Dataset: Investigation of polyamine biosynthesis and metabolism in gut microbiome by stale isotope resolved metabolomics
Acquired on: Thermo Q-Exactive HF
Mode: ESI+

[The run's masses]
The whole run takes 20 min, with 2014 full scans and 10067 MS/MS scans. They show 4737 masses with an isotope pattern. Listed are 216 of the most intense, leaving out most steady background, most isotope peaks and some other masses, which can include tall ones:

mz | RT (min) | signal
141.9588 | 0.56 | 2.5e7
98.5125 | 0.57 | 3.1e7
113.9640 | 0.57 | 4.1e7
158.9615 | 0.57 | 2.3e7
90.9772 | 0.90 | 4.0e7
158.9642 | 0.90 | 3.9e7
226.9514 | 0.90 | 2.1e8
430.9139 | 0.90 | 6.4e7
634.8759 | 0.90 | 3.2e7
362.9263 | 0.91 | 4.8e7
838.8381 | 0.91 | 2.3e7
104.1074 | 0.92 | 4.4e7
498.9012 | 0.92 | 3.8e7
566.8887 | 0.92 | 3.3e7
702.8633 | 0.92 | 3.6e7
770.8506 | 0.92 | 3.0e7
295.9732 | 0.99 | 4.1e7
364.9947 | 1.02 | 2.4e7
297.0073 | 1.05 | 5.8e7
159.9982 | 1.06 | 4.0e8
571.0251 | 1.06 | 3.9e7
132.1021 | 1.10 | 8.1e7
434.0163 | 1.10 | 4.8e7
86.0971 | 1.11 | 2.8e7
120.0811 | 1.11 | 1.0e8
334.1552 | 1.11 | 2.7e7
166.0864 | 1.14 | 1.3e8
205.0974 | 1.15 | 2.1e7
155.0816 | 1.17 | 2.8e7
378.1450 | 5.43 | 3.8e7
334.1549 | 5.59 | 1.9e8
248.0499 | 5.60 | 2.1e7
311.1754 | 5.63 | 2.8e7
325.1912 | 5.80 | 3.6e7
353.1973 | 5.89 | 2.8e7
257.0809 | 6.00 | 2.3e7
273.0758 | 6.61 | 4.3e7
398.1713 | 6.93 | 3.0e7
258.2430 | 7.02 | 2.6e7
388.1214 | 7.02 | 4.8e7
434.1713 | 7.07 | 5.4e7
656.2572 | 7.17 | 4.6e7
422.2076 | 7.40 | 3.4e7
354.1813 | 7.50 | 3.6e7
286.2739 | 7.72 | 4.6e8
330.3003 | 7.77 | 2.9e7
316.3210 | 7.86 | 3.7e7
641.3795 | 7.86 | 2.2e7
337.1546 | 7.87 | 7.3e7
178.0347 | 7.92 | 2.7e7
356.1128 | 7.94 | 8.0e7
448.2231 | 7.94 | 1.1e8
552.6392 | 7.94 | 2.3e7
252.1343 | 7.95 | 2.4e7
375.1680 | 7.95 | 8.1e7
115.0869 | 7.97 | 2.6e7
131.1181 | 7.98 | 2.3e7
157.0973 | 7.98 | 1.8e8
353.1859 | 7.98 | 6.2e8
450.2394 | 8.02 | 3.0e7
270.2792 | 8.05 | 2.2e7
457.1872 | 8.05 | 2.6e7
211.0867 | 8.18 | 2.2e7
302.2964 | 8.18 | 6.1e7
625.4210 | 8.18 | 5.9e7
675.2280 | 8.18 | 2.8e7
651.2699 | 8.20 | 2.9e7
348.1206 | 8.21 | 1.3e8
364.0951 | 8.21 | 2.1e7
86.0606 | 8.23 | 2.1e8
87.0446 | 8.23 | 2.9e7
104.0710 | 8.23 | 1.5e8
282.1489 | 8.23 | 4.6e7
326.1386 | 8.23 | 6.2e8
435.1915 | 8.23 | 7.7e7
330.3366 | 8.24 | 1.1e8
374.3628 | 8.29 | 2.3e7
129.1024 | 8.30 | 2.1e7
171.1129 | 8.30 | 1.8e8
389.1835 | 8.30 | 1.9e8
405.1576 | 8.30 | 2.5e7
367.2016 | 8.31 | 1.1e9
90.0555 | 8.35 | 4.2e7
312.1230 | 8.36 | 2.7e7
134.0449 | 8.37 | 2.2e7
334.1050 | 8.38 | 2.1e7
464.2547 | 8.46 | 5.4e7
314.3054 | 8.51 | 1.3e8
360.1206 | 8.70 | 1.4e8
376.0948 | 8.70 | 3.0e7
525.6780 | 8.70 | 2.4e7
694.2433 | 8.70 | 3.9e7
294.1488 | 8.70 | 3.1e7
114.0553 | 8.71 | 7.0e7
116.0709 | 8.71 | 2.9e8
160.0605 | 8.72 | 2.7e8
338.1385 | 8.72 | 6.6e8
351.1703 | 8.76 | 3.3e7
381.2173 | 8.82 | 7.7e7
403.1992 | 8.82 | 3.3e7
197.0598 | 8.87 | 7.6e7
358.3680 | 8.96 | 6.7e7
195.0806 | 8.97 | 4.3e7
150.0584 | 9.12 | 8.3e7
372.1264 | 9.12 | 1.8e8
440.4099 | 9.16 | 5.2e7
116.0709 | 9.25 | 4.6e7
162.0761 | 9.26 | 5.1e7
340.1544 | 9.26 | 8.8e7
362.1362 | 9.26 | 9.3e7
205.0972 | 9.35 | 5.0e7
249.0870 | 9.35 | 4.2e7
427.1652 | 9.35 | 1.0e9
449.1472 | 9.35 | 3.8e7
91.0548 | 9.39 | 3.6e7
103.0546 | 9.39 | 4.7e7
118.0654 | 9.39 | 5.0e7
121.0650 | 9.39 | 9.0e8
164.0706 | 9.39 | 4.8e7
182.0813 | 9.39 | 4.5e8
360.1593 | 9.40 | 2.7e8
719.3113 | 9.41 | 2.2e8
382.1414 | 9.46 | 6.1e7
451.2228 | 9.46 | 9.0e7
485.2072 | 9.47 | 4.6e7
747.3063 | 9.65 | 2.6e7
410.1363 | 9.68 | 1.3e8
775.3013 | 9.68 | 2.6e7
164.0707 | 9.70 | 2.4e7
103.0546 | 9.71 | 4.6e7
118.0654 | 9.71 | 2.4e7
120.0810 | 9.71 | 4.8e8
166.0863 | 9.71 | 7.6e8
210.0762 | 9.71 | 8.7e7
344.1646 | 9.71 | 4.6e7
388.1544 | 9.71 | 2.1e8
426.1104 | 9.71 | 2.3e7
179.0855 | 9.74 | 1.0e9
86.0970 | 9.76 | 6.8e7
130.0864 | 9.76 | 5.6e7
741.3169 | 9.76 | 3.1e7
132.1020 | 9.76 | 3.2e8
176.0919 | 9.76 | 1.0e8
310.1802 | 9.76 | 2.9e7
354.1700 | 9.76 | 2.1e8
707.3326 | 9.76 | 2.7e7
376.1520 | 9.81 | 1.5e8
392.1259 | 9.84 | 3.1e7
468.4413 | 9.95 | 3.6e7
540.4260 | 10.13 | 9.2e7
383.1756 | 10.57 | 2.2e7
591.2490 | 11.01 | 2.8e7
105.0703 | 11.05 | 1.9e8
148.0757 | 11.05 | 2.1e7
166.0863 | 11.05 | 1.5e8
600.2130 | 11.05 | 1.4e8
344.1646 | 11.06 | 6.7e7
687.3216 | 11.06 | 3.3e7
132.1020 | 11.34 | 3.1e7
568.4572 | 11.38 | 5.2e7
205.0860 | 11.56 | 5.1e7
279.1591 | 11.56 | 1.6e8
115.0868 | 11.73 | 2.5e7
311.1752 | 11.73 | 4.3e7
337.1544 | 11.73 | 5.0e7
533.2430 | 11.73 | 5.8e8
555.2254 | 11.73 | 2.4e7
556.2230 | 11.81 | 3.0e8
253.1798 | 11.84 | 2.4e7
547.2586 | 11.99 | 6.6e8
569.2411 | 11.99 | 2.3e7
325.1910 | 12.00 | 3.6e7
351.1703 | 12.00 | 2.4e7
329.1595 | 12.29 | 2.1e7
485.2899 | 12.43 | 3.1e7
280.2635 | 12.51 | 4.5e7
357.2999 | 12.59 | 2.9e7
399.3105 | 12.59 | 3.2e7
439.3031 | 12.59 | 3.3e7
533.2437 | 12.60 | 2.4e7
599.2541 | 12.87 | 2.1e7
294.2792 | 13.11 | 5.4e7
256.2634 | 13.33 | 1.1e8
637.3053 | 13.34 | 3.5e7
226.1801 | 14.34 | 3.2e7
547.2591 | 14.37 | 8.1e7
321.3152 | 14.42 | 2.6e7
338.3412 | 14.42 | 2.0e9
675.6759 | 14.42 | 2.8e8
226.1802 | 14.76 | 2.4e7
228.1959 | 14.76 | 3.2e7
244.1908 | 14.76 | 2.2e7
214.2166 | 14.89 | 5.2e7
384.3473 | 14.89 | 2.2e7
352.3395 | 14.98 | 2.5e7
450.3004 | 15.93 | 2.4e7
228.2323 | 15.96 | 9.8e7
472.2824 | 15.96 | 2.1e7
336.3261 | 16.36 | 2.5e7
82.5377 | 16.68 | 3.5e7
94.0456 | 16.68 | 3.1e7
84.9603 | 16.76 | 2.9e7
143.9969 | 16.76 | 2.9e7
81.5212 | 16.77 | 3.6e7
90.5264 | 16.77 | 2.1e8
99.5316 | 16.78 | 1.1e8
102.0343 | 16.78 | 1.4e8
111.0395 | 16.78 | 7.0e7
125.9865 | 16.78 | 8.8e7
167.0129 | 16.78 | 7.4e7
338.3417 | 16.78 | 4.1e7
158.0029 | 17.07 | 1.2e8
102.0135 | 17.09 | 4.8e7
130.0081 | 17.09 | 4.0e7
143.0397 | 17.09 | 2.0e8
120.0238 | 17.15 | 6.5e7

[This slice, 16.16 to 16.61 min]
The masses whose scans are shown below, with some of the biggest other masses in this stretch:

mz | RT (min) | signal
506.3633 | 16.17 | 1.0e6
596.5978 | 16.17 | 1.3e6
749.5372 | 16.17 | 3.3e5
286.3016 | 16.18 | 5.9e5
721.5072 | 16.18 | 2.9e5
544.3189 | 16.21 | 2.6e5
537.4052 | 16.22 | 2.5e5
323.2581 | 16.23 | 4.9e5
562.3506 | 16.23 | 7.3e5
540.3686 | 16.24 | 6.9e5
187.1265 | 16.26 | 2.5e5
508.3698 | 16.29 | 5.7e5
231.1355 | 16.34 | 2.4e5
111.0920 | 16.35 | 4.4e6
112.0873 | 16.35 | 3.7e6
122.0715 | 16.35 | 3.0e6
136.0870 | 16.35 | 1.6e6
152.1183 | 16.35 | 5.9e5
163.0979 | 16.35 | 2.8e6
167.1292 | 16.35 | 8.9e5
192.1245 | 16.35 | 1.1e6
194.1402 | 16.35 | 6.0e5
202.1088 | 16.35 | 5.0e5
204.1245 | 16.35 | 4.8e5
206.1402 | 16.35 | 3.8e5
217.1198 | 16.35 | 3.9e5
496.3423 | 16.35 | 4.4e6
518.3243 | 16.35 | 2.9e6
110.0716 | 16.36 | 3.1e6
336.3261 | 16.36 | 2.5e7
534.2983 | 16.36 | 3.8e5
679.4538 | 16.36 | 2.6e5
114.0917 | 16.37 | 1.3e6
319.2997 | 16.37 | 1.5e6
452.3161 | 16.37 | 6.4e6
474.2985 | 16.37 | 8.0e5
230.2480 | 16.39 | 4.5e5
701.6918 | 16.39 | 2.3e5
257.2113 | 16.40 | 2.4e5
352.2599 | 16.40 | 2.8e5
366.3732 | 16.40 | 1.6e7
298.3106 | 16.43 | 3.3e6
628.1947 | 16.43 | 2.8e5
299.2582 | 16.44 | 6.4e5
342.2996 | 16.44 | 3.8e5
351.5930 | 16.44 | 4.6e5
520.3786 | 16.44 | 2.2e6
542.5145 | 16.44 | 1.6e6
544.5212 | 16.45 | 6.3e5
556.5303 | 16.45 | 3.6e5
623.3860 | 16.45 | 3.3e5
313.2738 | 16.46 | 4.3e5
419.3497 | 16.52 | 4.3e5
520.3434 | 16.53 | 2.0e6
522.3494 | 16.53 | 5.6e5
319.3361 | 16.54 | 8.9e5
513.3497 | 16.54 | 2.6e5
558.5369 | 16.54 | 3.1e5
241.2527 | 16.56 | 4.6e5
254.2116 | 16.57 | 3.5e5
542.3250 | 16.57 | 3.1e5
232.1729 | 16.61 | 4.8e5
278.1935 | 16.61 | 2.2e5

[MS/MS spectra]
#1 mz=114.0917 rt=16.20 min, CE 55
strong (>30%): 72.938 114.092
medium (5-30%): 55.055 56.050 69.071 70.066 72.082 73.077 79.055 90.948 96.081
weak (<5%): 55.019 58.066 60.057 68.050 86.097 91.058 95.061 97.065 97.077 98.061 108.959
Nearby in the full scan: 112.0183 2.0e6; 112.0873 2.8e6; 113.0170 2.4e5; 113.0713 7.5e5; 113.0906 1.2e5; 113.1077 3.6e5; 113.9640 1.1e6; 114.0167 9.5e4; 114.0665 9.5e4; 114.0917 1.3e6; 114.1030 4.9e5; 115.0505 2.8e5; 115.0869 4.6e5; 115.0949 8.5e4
The ion is C6H12NO+. (p = 1.00) The spectrum may be mixed.
Peak assignments:
- 55.019 = C3H3O+ loss of C3H9N
- 55.055 = C4H7+ loss of C2H5NO
- 56.050 = C3H6N+ loss of C3H6O
- 58.066 = C3H8N+ loss of C3H4O
- 68.050 = C4H6N+ loss of C2H6O
- 69.071 = C5H9+ loss of CH3NO
- 70.066 = C4H8N+ loss of C2H4O
- 72.082 = C4H10N+ loss of C2H2O
- 79.055 = C6H7+ loss of H2O + NH3
- 86.097 = C5H12N+ loss of CO
- 96.081 = C6H10N+ loss of H2O
- 97.065 = C6H9O+ loss of NH3
- 98.061 = C5H8NO+ loss of CH4
- 114.092 = precursor

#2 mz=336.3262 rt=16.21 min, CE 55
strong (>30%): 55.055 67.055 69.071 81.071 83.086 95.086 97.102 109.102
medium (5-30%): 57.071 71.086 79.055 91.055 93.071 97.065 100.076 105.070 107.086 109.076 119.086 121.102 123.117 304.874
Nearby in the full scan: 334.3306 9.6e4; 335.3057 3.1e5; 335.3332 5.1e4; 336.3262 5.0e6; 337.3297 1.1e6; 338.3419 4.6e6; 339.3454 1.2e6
A weak lead: FA 22:2 amide, C22H41NO, [M+H]+. (p = 0.89).
Peak assignments:
- 55.055 = C4H7+
- 57.071 = C4H9+
- 67.055 = C5H7+
- 69.071 = C5H9+
- 71.086 = C5H11+
- 79.055 = C6H7+
- 81.071 = C6H9+
- 83.086 = C6H11+
- 91.055 = C7H7+
- 93.071 = C7H9+
- 95.086 = C7H11+
- 97.065 = C6H9O+
- 97.102 = C7H13+
- 100.076 = C5H10NO+
- 105.070 = C8H9+
- 107.086 = C8H11+
- 109.102 = C8H13+
- 119.086 = C9H11+
- 121.102 = C9H13+
- 123.117 = C9H15+

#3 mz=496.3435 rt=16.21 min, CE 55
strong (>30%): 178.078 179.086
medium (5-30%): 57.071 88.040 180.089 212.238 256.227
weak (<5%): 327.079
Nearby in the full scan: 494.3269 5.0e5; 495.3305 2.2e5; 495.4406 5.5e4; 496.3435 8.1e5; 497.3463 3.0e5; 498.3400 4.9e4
Ion C31H46NO4+, likely [M+H]+ of C31H45NO4; structure open. (p = 0.95). Likely class: Fluorenes.
Peak assignments:
- 57.071 = C4H9+
- 88.040 = C3H6NO2+
- 178.078 = C14H10+•
- 179.086 = C14H11+
- 212.238 = C14H30N+

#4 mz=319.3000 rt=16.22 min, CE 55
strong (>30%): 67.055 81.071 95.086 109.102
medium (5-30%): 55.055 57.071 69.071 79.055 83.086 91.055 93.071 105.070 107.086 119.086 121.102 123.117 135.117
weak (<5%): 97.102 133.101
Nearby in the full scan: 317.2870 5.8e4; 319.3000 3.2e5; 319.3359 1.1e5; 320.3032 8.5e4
Best ion formula, uncertain: C22H39O+. (p = 0.51).
Peak assignments:
- 55.055 = C4H7+
- 57.071 = C4H9+
- 67.055 = C5H7+
- 69.071 = C5H9+
- 79.055 = C6H7+
- 81.071 = C6H9+
- 83.086 = C6H11+
- 91.055 = C7H7+
- 93.071 = C7H9+
- 95.086 = C7H11+
- 97.102 = C7H13+
- 105.070 = C8H9+
- 107.086 = C8H11+
- 109.102 = C8H13+
- 119.086 = C9H11+
- 121.102 = C9H13+
- 123.117 = C9H15+
- 133.101 = C10H13+
- 135.117 = C10H15+

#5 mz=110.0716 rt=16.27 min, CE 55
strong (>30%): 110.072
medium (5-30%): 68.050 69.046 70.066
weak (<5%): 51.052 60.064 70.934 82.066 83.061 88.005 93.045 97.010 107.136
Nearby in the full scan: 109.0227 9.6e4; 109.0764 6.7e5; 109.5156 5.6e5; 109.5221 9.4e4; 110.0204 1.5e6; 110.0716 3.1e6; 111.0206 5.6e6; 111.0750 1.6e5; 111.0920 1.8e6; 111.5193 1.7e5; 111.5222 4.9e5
The ion is C5H8N3+. (p = 1.00).
Peak assignments:
- 68.050 = C4H6N+ loss of CH2N2
- 69.046 = C3H5N2+ loss of C2H3N
- 70.066 = C4H8N+ loss of CN2
- 83.061 = C4H7N2+ loss of HCN
- 93.045 = C5H5N2+ loss of NH3
- 110.072 = precursor

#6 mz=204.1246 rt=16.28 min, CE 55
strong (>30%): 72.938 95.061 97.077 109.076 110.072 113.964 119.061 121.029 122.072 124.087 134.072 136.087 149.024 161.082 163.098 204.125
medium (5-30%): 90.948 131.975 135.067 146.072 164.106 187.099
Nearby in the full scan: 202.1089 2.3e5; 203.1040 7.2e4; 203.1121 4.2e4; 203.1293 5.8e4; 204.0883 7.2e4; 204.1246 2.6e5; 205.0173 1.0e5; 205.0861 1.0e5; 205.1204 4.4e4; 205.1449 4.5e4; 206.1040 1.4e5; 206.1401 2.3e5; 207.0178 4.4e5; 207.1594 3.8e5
The ion is C10H14N5+. This ion alone may not settle the call. (p = 0.97).
Peak assignments:
- 95.061 = C5H7N2+
- 97.077 = C5H9N2+
- 109.076 = C6H9N2+ loss of C4H5N3
- 110.072 = C5H8N3+ loss of C5H6N2
- 119.061 = C7H7N2+ loss of C3H7N3
- 122.072 = C6H8N3+ loss of C4H6N2
- 124.087 = C6H10N3+ loss of C4H4N2
- 134.072 = C7H8N3+ loss of C3H6N2
- 135.067 = C6H7N4+ loss of C4H7N
- 136.087 = C7H10N3+ loss of C3H4N2
- 146.072 = C8H8N3+ loss of C2H6N2
- 161.082 = C8H9N4+ loss of C2H5N
- 163.098 = C8H11N4+ loss of C2H3N
- 164.106 = C8H12N4+•
- 187.099 = C10H11N4+ loss of NH3
- 204.125 = precursor

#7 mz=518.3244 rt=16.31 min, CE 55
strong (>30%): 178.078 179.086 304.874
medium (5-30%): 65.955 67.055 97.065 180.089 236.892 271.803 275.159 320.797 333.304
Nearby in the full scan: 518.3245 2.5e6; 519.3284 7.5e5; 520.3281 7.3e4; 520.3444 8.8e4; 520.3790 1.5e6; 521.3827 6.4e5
Elutes with scan 3, and the two masses fit one molecule, C31H45NO4, as [M+H]+ there and [M+Na]+ here. That would make the ion C31H45NNaO4+.
Peak assignments:
- 67.055 = C5H7+
- 97.065 = C6H9O+
- 178.078 = C14H10+•
- 179.086 = C14H11+
- 333.304 = C22H39NO+•

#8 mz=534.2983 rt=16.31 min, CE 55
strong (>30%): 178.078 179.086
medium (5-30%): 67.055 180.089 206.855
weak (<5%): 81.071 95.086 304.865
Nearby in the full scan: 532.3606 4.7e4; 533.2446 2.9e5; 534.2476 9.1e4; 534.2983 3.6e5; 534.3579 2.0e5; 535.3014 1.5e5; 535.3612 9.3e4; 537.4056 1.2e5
Elutes with scan 3, and the two masses fit one molecule, C31H45NO4, as [M+H]+ there and [M+K]+ here. The ion is then C31H45KNO4+.
Peak assignments:
- 67.055 = C5H7+
- 81.071 = C6H9+
- 95.086 = C7H11+
- 178.078 = C14H10+•
- 179.086 = C14H11+

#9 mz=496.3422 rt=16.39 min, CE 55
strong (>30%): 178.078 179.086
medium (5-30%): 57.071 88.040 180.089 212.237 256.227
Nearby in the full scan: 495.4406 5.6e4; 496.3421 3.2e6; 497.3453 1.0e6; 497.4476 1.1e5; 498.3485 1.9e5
The ion is C31H46NO4+. (p = 0.96). Likely class: Fluorenes.
Peak assignments:
- 57.071 = C4H9+
- 88.040 = C3H6NO2+
- 178.078 = C14H10+•
- 179.086 = C14H11+
- 212.237 = C14H30N+

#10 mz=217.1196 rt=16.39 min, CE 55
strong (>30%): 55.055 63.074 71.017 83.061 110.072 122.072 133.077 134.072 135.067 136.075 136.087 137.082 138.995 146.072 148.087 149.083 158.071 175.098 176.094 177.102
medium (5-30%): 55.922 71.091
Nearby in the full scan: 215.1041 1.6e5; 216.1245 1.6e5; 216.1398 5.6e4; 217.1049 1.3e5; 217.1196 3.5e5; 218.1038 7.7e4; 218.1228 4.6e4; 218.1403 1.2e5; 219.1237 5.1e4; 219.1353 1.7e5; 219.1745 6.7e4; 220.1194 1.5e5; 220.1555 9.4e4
The ion is C10H13N6+. This ion alone may not settle the call. (p = 0.94).
Peak assignments:
- 55.055 = C4H7+
- 83.061 = C4H7N2+
- 110.072 = C5H8N3+
- 122.072 = C6H8N3+ loss of C4H5N3
- 133.077 = C8H9N2+ loss of C2H4N4
- 134.072 = C7H8N3+ loss of C3H5N3
- 135.067 = C6H7N4+ loss of C4H6N2
- 136.075 = C6H8N4+•
- 136.087 = C7H10N3+ loss of C3H3N3
- 137.082 = C6H9N4+ loss of C4H4N2
- 146.072 = C8H8N3+ loss of C2H5N3
- 148.087 = C8H10N3+ loss of C2H3N3
- 149.083 = C7H9N4+ loss of C3H4N2
- 158.071 = C9H8N3+ loss of CH5N3
- 175.098 = C9H11N4+ loss of CH2N2
- 176.094 = C8H10N5+ loss of C2H3N
- 177.102 = C8H11N5+•

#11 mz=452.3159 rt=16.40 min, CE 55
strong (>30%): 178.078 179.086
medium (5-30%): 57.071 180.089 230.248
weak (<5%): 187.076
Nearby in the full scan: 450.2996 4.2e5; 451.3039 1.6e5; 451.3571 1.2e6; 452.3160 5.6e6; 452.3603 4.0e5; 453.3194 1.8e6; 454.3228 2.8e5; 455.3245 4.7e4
The ion is C29H42NO3+. (p = 0.94). Likely class: Fluorenes.
Peak assignments:
- 57.071 = C4H9+
- 178.078 = C14H10+•
- 179.086 = C14H11+
- 187.076 = C12H11O2+
- 230.248 = C14H32NO+

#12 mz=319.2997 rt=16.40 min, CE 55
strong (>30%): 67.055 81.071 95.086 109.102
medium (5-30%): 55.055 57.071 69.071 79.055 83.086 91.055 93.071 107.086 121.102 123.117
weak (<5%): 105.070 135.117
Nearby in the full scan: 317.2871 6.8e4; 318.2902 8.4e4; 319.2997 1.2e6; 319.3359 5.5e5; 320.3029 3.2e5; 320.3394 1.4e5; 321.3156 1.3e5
The ion is C22H39O+. (p = 1.00). Likely class: Fatty Acyls.
Peak assignments:
- 55.055 = C4H7+
- 57.071 = C4H9+
- 67.055 = C5H7+
- 69.071 = C5H9+
- 79.055 = C6H7+
- 81.071 = C6H9+
- 83.086 = C6H11+
- 91.055 = C7H7+
- 93.071 = C7H9+
- 95.086 = C7H11+
- 105.070 = C8H9+
- 107.086 = C8H11+
- 109.102 = C8H13+
- 121.102 = C9H13+
- 123.117 = C9H15+
- 135.117 = C10H15+

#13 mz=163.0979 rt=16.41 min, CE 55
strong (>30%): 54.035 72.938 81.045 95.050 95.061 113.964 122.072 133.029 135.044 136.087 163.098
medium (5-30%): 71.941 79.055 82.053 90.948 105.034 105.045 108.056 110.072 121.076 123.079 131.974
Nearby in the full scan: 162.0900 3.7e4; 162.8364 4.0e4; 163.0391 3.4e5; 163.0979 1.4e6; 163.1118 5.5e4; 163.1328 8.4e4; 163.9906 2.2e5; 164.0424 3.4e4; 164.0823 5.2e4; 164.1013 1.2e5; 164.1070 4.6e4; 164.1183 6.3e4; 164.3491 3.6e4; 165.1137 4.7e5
The ion is C8H11N4+. (p = 0.99).
Peak assignments:
- 54.035 = C3H4N+
- 79.055 = C6H7+ loss of C2H4N4
- 81.045 = C4H5N2+ loss of C4H6N2
- 95.061 = C5H7N2+ loss of C3H4N2
- 105.045 = C6H5N2+ loss of C2H6N2
- 108.056 = C5H6N3+ loss of C3H5N
- 110.072 = C5H8N3+ loss of C3H3N
- 121.076 = C7H9N2+ loss of CH2N2
- 122.072 = C6H8N3+ loss of C2H3N
- 123.079 = C6H9N3+•
- 136.087 = C7H10N3+ loss of HCN
- 163.098 = precursor

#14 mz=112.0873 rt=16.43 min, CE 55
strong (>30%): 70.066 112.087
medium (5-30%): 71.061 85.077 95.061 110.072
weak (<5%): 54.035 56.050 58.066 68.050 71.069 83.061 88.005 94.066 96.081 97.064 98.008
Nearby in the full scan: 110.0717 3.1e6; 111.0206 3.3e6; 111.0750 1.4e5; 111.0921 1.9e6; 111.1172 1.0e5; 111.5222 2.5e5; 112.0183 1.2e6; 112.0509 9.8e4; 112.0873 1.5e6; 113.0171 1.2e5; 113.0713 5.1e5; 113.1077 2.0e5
The ion is C5H10N3+. (p = 1.00).
Peak assignments:
- 54.035 = C3H4N+ loss of C2H6N2
- 56.050 = C3H6N+ loss of C2H4N2
- 58.066 = C3H8N+ loss of C2H2N2
- 68.050 = C4H6N+ loss of CH4N2
- 70.066 = C4H8N+ loss of CH2N2
- 71.061 = C3H7N2+ loss of C2H3N
- 83.061 = C4H7N2+ loss of CH3N
- 85.077 = C4H9N2+ loss of HCN
- 95.061 = C5H7N2+ loss of NH3
- 112.087 = precursor

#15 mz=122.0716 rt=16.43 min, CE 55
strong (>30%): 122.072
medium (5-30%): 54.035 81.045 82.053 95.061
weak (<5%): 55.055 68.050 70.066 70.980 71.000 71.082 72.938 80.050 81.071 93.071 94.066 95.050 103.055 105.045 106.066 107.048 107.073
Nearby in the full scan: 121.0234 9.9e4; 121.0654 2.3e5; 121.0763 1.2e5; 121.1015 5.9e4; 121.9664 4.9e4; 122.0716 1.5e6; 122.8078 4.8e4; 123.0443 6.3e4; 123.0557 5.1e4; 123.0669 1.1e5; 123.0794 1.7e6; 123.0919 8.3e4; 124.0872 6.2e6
The ion is C6H8N3+. (p = 1.00).
Peak assignments:
- 54.035 = C3H4N+ loss of C3H4N2
- 55.055 = C4H7+ loss of C2HN3
- 68.050 = C4H6N+ loss of C2H2N2
- 80.050 = C5H6N+ loss of CH2N2
- 81.045 = C4H5N2+ loss of C2H3N
- 95.061 = C5H7N2+ loss of HCN
- 105.045 = C6H5N2+ loss of NH3
- 107.048 = C5H5N3+•
- 122.072 = precursor

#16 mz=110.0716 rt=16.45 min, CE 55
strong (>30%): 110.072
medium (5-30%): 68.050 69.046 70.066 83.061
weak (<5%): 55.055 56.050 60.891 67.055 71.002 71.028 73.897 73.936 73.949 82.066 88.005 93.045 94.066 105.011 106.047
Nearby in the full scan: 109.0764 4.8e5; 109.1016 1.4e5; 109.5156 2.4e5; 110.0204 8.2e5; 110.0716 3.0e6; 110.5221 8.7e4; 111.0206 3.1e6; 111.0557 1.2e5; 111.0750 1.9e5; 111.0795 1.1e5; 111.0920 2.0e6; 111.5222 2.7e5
The ion is C5H8N3+. (p = 1.00).
Peak assignments:
- 55.055 = C4H7+ loss of CHN3
- 56.050 = C3H6N+ loss of C2H2N2
- 68.050 = C4H6N+ loss of CH2N2
- 69.046 = C3H5N2+ loss of C2H3N
- 70.066 = C4H8N+ loss of CN2
- 83.061 = C4H7N2+ loss of HCN
- 93.045 = C5H5N2+ loss of NH3
- 110.072 = precursor

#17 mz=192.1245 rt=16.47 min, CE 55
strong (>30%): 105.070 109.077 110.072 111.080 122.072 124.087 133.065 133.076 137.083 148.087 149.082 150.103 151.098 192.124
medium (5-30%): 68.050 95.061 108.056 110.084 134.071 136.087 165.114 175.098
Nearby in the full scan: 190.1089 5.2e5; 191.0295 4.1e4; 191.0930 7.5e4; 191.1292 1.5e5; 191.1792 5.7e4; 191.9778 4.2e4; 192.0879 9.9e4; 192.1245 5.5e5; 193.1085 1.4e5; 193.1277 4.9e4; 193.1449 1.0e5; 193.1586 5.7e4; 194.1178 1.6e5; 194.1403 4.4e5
Best ion formula, uncertain: C9H14N5+. (p = 0.83).
Peak assignments:
- 68.050 = C4H6N+
- 95.061 = C5H7N2+ loss of C4H7N3
- 108.056 = C5H6N3+ loss of C4H8N2
- 109.077 = C6H9N2+ loss of C3H5N3
- 110.072 = C5H8N3+ loss of C4H6N2
- 122.072 = C6H8N3+ loss of C3H6N2
- 124.087 = C6H10N3+ loss of C3H4N2
- 133.065 = C7H7N3+•
- 133.076 = C8H9N2+ loss of CH5N3
- 134.071 = C7H8N3+ loss of C2H6N2
- 136.087 = C7H10N3+ loss of C2H4N2
- 137.083 = C6H9N4+ loss of C3H5N
- 148.087 = C8H10N3+ loss of CH4N2
- 149.082 = C7H9N4+ loss of C2H5N
- 150.103 = C8H12N3+ loss of CH2N2
- 151.098 = C7H11N4+ loss of C2H3N
- 165.114 = C8H13N4+ loss of HCN
- 175.098 = C9H11N4+ loss of NH3
- 192.124 = precursor

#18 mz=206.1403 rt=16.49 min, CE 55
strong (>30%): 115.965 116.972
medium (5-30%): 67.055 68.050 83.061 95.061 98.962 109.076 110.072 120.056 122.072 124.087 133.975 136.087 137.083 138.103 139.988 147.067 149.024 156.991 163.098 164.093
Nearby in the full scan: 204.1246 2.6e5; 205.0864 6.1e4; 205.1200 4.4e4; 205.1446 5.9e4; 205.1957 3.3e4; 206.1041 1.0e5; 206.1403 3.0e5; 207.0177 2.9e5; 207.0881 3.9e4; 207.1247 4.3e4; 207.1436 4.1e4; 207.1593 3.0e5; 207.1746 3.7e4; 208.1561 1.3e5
Best ion formula, uncertain: C10H16N5+. The call may need more than this one scan. Much of the strong signal is not assigned to this ion.

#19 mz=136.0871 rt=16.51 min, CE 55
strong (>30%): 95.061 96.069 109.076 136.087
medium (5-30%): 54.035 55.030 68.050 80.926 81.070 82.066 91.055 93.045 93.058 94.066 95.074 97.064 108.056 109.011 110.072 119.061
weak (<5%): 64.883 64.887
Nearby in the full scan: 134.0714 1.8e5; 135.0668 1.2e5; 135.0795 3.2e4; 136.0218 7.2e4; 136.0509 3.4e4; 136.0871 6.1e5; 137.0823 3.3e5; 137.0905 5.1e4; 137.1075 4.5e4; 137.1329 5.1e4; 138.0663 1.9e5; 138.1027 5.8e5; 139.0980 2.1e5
The ion is C7H10N3+. (p = 1.00).
Peak assignments:
- 54.035 = C3H4N+ loss of C4H6N2
- 55.030 = C2H3N2+ loss of C5H7N
- 68.050 = C4H6N+ loss of C3H4N2
- 81.070 = C6H9+ loss of CHN3
- 82.066 = C5H8N+ loss of C2H2N2
- 93.045 = C5H5N2+ loss of C2H5N
- 93.058 = C6H7N+•
- 94.066 = C6H8N+ loss of CH2N2
- 95.061 = C5H7N2+ loss of C2H3N
- 108.056 = C5H6N3+ loss of C2H4
- 109.076 = C6H9N2+ loss of HCN
- 110.072 = C5H8N3+ loss of C2H2
- 119.061 = C7H7N2+ loss of NH3
- 136.087 = precursor

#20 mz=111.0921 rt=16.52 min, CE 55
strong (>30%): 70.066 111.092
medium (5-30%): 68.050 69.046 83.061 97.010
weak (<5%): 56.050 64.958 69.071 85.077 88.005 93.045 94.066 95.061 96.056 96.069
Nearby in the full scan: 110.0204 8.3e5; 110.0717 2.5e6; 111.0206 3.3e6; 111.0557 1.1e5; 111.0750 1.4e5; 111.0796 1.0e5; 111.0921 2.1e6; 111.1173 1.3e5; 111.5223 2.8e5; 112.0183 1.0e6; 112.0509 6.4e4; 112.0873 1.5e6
The ion is C6H11N2+. (p = 1.00).
Peak assignments:
- 56.050 = C3H6N+ loss of C3H5N
- 68.050 = C4H6N+ loss of C2H5N
- 69.046 = C3H5N2+ loss of C3H6
- 69.071 = C5H9+ loss of CH2N2
- 70.066 = C4H8N+ loss of C2H3N
- 83.061 = C4H7N2+ loss of C2H4
- 85.077 = C4H9N2+ loss of C2H2
- 94.066 = C6H8N+ loss of NH3
- 95.061 = C5H7N2+ loss of CH4
- 111.092 = precursor

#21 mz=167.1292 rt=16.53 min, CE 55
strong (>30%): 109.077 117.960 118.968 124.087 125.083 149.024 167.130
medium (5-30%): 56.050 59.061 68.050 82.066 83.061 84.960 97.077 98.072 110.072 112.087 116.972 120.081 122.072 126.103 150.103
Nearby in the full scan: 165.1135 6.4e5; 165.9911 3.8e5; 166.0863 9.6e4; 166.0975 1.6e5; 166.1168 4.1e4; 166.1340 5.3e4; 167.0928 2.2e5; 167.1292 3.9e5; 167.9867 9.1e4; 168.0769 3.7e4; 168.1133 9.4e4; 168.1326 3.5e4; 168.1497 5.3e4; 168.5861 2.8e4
Best ion formula, uncertain: C8H15N4+. (p = 0.81).
Peak assignments:
- 56.050 = C3H6N+
- 59.061 = C2H7N2+
- 68.050 = C4H6N+ loss of C4H9N3
- 82.066 = C5H8N+ loss of C3H7N3
- 83.061 = C4H7N2+ loss of C4H8N2
- 97.077 = C5H9N2+ loss of C3H6N2
- 98.072 = C4H8N3+ loss of C4H7N
- 109.077 = C6H9N2+ loss of C2H6N2
- 110.072 = C5H8N3+ loss of C3H7N
- 112.087 = C5H10N3+ loss of C3H5N
- 122.072 = C6H8N3+ loss of C2H7N
- 124.087 = C6H10N3+ loss of C2H5N
- 125.083 = C5H9N4+ loss of C3H6
- 126.103 = C6H12N3+ loss of C2H3N
- 150.103 = C8H12N3+ loss of NH3
- 167.130 = precursor

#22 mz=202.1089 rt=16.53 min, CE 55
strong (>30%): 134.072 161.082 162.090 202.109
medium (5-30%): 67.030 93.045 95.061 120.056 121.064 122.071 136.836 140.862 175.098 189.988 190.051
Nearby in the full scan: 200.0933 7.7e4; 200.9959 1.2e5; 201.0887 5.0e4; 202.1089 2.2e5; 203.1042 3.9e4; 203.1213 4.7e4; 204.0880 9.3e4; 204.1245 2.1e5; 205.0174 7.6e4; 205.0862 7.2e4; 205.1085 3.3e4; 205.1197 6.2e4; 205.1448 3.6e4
The ion is C10H12N5+. (p = 0.99).
Peak assignments:
- 67.030 = C3H3N2+
- 93.045 = C5H5N2+
- 95.061 = C5H7N2+
- 120.056 = C6H6N3+ loss of C4H6N2
- 121.064 = C6H7N3+•
- 122.071 = C6H8N3+ loss of C4H4N2
- 134.072 = C7H8N3+ loss of C3H4N2
- 161.082 = C8H9N4+ loss of C2H3N
- 162.090 = C8H10N4+•
- 175.098 = C9H11N4+ loss of HCN
- 202.109 = precursor

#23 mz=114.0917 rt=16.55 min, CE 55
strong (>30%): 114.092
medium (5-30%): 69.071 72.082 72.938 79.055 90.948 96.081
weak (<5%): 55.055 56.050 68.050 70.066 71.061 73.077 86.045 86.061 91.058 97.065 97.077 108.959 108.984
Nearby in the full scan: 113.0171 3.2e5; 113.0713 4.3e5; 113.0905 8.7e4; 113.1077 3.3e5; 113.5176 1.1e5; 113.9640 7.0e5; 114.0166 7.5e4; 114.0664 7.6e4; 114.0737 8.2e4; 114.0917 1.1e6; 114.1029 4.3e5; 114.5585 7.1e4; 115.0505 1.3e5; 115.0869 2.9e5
The ion is C6H12NO+. (p = 1.00) The spectrum may be mixed.
Peak assignments:
- 55.055 = C4H7+ loss of C2H5NO
- 56.050 = C3H6N+ loss of C3H6O
- 68.050 = C4H6N+ loss of C2H6O
- 69.071 = C5H9+ loss of CH3NO
- 70.066 = C4H8N+ loss of C2H4O
- 72.082 = C4H10N+ loss of C2H2O
- 79.055 = C6H7+ loss of H2O + NH3
- 86.061 = C4H8NO+ loss of C2H4
- 96.081 = C6H10N+ loss of H2O
- 97.065 = C6H9O+ loss of NH3
- 114.092 = precursor

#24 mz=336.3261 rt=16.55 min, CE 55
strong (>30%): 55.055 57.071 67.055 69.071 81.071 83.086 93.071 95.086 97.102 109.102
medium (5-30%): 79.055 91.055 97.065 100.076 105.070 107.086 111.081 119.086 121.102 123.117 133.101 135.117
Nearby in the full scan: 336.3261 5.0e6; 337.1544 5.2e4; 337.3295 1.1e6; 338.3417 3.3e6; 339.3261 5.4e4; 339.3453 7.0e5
The ion is C22H42NO+. (p = 0.99).
Peak assignments:
- 55.055 = C4H7+
- 57.071 = C4H9+
- 67.055 = C5H7+
- 69.071 = C5H9+
- 79.055 = C6H7+
- 81.071 = C6H9+
- 83.086 = C6H11+
- 91.055 = C7H7+
- 93.071 = C7H9+
- 95.086 = C7H11+
- 97.065 = C6H9O+
- 97.102 = C7H13+
- 100.076 = C5H10NO+
- 105.070 = C8H9+
- 107.086 = C8H11+
- 109.102 = C8H13+
- 111.081 = C7H11O+
- 119.086 = C9H11+
- 121.102 = C9H13+
- 123.117 = C9H15+
- 133.101 = C10H13+
- 135.117 = C10H15+

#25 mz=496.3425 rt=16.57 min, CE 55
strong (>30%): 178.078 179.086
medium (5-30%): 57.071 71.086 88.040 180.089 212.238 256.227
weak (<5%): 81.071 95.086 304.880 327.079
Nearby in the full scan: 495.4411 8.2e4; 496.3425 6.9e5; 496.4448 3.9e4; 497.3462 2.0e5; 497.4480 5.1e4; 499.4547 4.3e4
Ion C31H46NO4+, likely [M+H]+ of C31H45NO4; structure open. (p = 0.95). Likely class: Fluorenes.
Peak assignments:
- 57.071 = C4H9+
- 71.086 = C5H11+
- 81.071 = C6H9+
- 88.040 = C3H6NO2+
- 95.086 = C7H11+
- 178.078 = C14H10+•
- 179.086 = C14H11+
- 212.238 = C14H30N+
- 256.227 = C15H30NO2+

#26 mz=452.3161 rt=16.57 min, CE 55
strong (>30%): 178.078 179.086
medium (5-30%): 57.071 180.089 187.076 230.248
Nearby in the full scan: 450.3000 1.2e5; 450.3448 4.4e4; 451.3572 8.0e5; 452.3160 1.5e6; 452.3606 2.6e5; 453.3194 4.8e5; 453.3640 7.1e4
The ion is C29H42NO3+. (p = 0.94). Likely class: Fluorenes.
Peak assignments:
- 57.071 = C4H9+
- 178.078 = C14H10+•
- 179.086 = C14H11+
- 187.076 = C12H11O2+

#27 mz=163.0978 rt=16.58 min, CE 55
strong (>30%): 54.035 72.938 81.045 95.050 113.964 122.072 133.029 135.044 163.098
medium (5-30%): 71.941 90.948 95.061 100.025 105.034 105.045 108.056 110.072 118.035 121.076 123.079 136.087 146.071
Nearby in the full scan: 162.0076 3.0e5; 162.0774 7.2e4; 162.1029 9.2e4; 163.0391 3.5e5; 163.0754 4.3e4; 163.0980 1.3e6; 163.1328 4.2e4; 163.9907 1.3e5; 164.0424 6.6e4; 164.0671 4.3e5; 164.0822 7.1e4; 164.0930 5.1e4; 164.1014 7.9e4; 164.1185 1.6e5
The ion is C8H11N4+. (p = 0.99).
Peak assignments:
- 54.035 = C3H4N+
- 81.045 = C4H5N2+ loss of C4H6N2
- 95.061 = C5H7N2+ loss of C3H4N2
- 105.045 = C6H5N2+ loss of C2H6N2
- 108.056 = C5H6N3+ loss of C3H5N
- 110.072 = C5H8N3+ loss of C3H3N
- 121.076 = C7H9N2+ loss of CH2N2
- 122.072 = C6H8N3+ loss of C2H3N
- 123.079 = C6H9N3+•
- 136.087 = C7H10N3+ loss of HCN
- 146.071 = C8H8N3+ loss of NH3
- 163.098 = precursor

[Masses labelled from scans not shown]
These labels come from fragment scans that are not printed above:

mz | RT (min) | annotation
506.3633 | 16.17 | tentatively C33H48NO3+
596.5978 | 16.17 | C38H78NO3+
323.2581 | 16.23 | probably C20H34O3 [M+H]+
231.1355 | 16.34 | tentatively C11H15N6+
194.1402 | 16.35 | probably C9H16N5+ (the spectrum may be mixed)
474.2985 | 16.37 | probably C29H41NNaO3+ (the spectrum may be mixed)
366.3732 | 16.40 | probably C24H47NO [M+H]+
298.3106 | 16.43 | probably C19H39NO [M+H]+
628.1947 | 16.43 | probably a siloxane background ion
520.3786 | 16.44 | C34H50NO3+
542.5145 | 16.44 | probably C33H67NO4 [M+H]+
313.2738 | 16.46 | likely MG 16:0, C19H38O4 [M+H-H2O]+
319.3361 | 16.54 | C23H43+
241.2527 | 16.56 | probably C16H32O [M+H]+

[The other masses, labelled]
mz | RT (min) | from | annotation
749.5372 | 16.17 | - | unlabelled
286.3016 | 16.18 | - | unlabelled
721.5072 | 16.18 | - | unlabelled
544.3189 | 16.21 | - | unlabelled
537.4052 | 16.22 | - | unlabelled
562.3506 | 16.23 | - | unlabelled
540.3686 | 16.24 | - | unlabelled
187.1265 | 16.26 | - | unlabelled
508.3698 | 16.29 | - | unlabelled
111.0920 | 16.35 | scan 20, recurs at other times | C6H11N2+ (perhaps background, or a peak's tail)
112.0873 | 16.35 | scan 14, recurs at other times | C5H10N3+ (perhaps background, or a peak's tail)
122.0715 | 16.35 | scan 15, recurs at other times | C6H8N3+ (perhaps background, or a peak's tail)
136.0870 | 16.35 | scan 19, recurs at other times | C7H10N3+ (perhaps background, or a peak's tail)
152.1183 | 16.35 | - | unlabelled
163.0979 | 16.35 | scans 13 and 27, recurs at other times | C8H11N4+ (perhaps background, or a peak's tail)
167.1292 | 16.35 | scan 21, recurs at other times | tentatively C8H15N4+ (perhaps background, or a peak's tail)
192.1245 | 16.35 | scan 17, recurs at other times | tentatively C9H14N5+ (perhaps background, or a peak's tail)
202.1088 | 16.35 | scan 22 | C10H12N5+
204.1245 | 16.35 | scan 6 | probably C10H14N5+
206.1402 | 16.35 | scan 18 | tentatively C10H16N5+ (the spectrum may be mixed)
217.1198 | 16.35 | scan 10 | probably C10H13N6+
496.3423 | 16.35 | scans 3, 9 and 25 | probably C31H45NO4 [M+H]+
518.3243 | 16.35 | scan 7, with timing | probably [M+Na]+ of the molecule that gives 496.3423 (C31H45NO4)
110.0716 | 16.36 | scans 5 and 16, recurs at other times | C5H8N3+ (perhaps background, or a peak's tail)
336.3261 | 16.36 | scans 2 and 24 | tentatively FA 22:2 amide, C22H41NO [M+H]+, usually a lab contaminant
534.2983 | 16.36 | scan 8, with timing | probably [M+K]+ of the molecule that gives 496.3423 (C31H45NO4)
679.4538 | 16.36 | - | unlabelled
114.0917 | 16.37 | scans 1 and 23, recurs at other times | C6H12NO+ (the spectrum may be mixed) (perhaps background, or a peak's tail)
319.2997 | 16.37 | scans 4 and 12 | tentatively C22H39O+
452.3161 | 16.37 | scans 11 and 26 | C29H42NO3+
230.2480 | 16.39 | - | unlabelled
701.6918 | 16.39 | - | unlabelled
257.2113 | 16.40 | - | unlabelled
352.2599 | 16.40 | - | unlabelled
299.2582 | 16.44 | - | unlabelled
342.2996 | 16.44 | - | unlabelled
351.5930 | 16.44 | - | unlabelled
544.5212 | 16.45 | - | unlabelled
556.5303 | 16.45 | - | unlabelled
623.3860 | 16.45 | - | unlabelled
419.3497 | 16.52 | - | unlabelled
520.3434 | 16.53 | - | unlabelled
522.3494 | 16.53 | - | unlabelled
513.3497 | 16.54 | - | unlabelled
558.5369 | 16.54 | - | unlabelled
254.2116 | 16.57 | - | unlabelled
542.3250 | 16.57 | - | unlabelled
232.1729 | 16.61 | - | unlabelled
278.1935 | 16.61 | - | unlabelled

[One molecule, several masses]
- At 16.35 min, 3 masses probably come from one molecule, C31H45NO4: 496.3423 [M+H]+, 518.3243 [M+Na]+ and 534.2983 [M+K]+.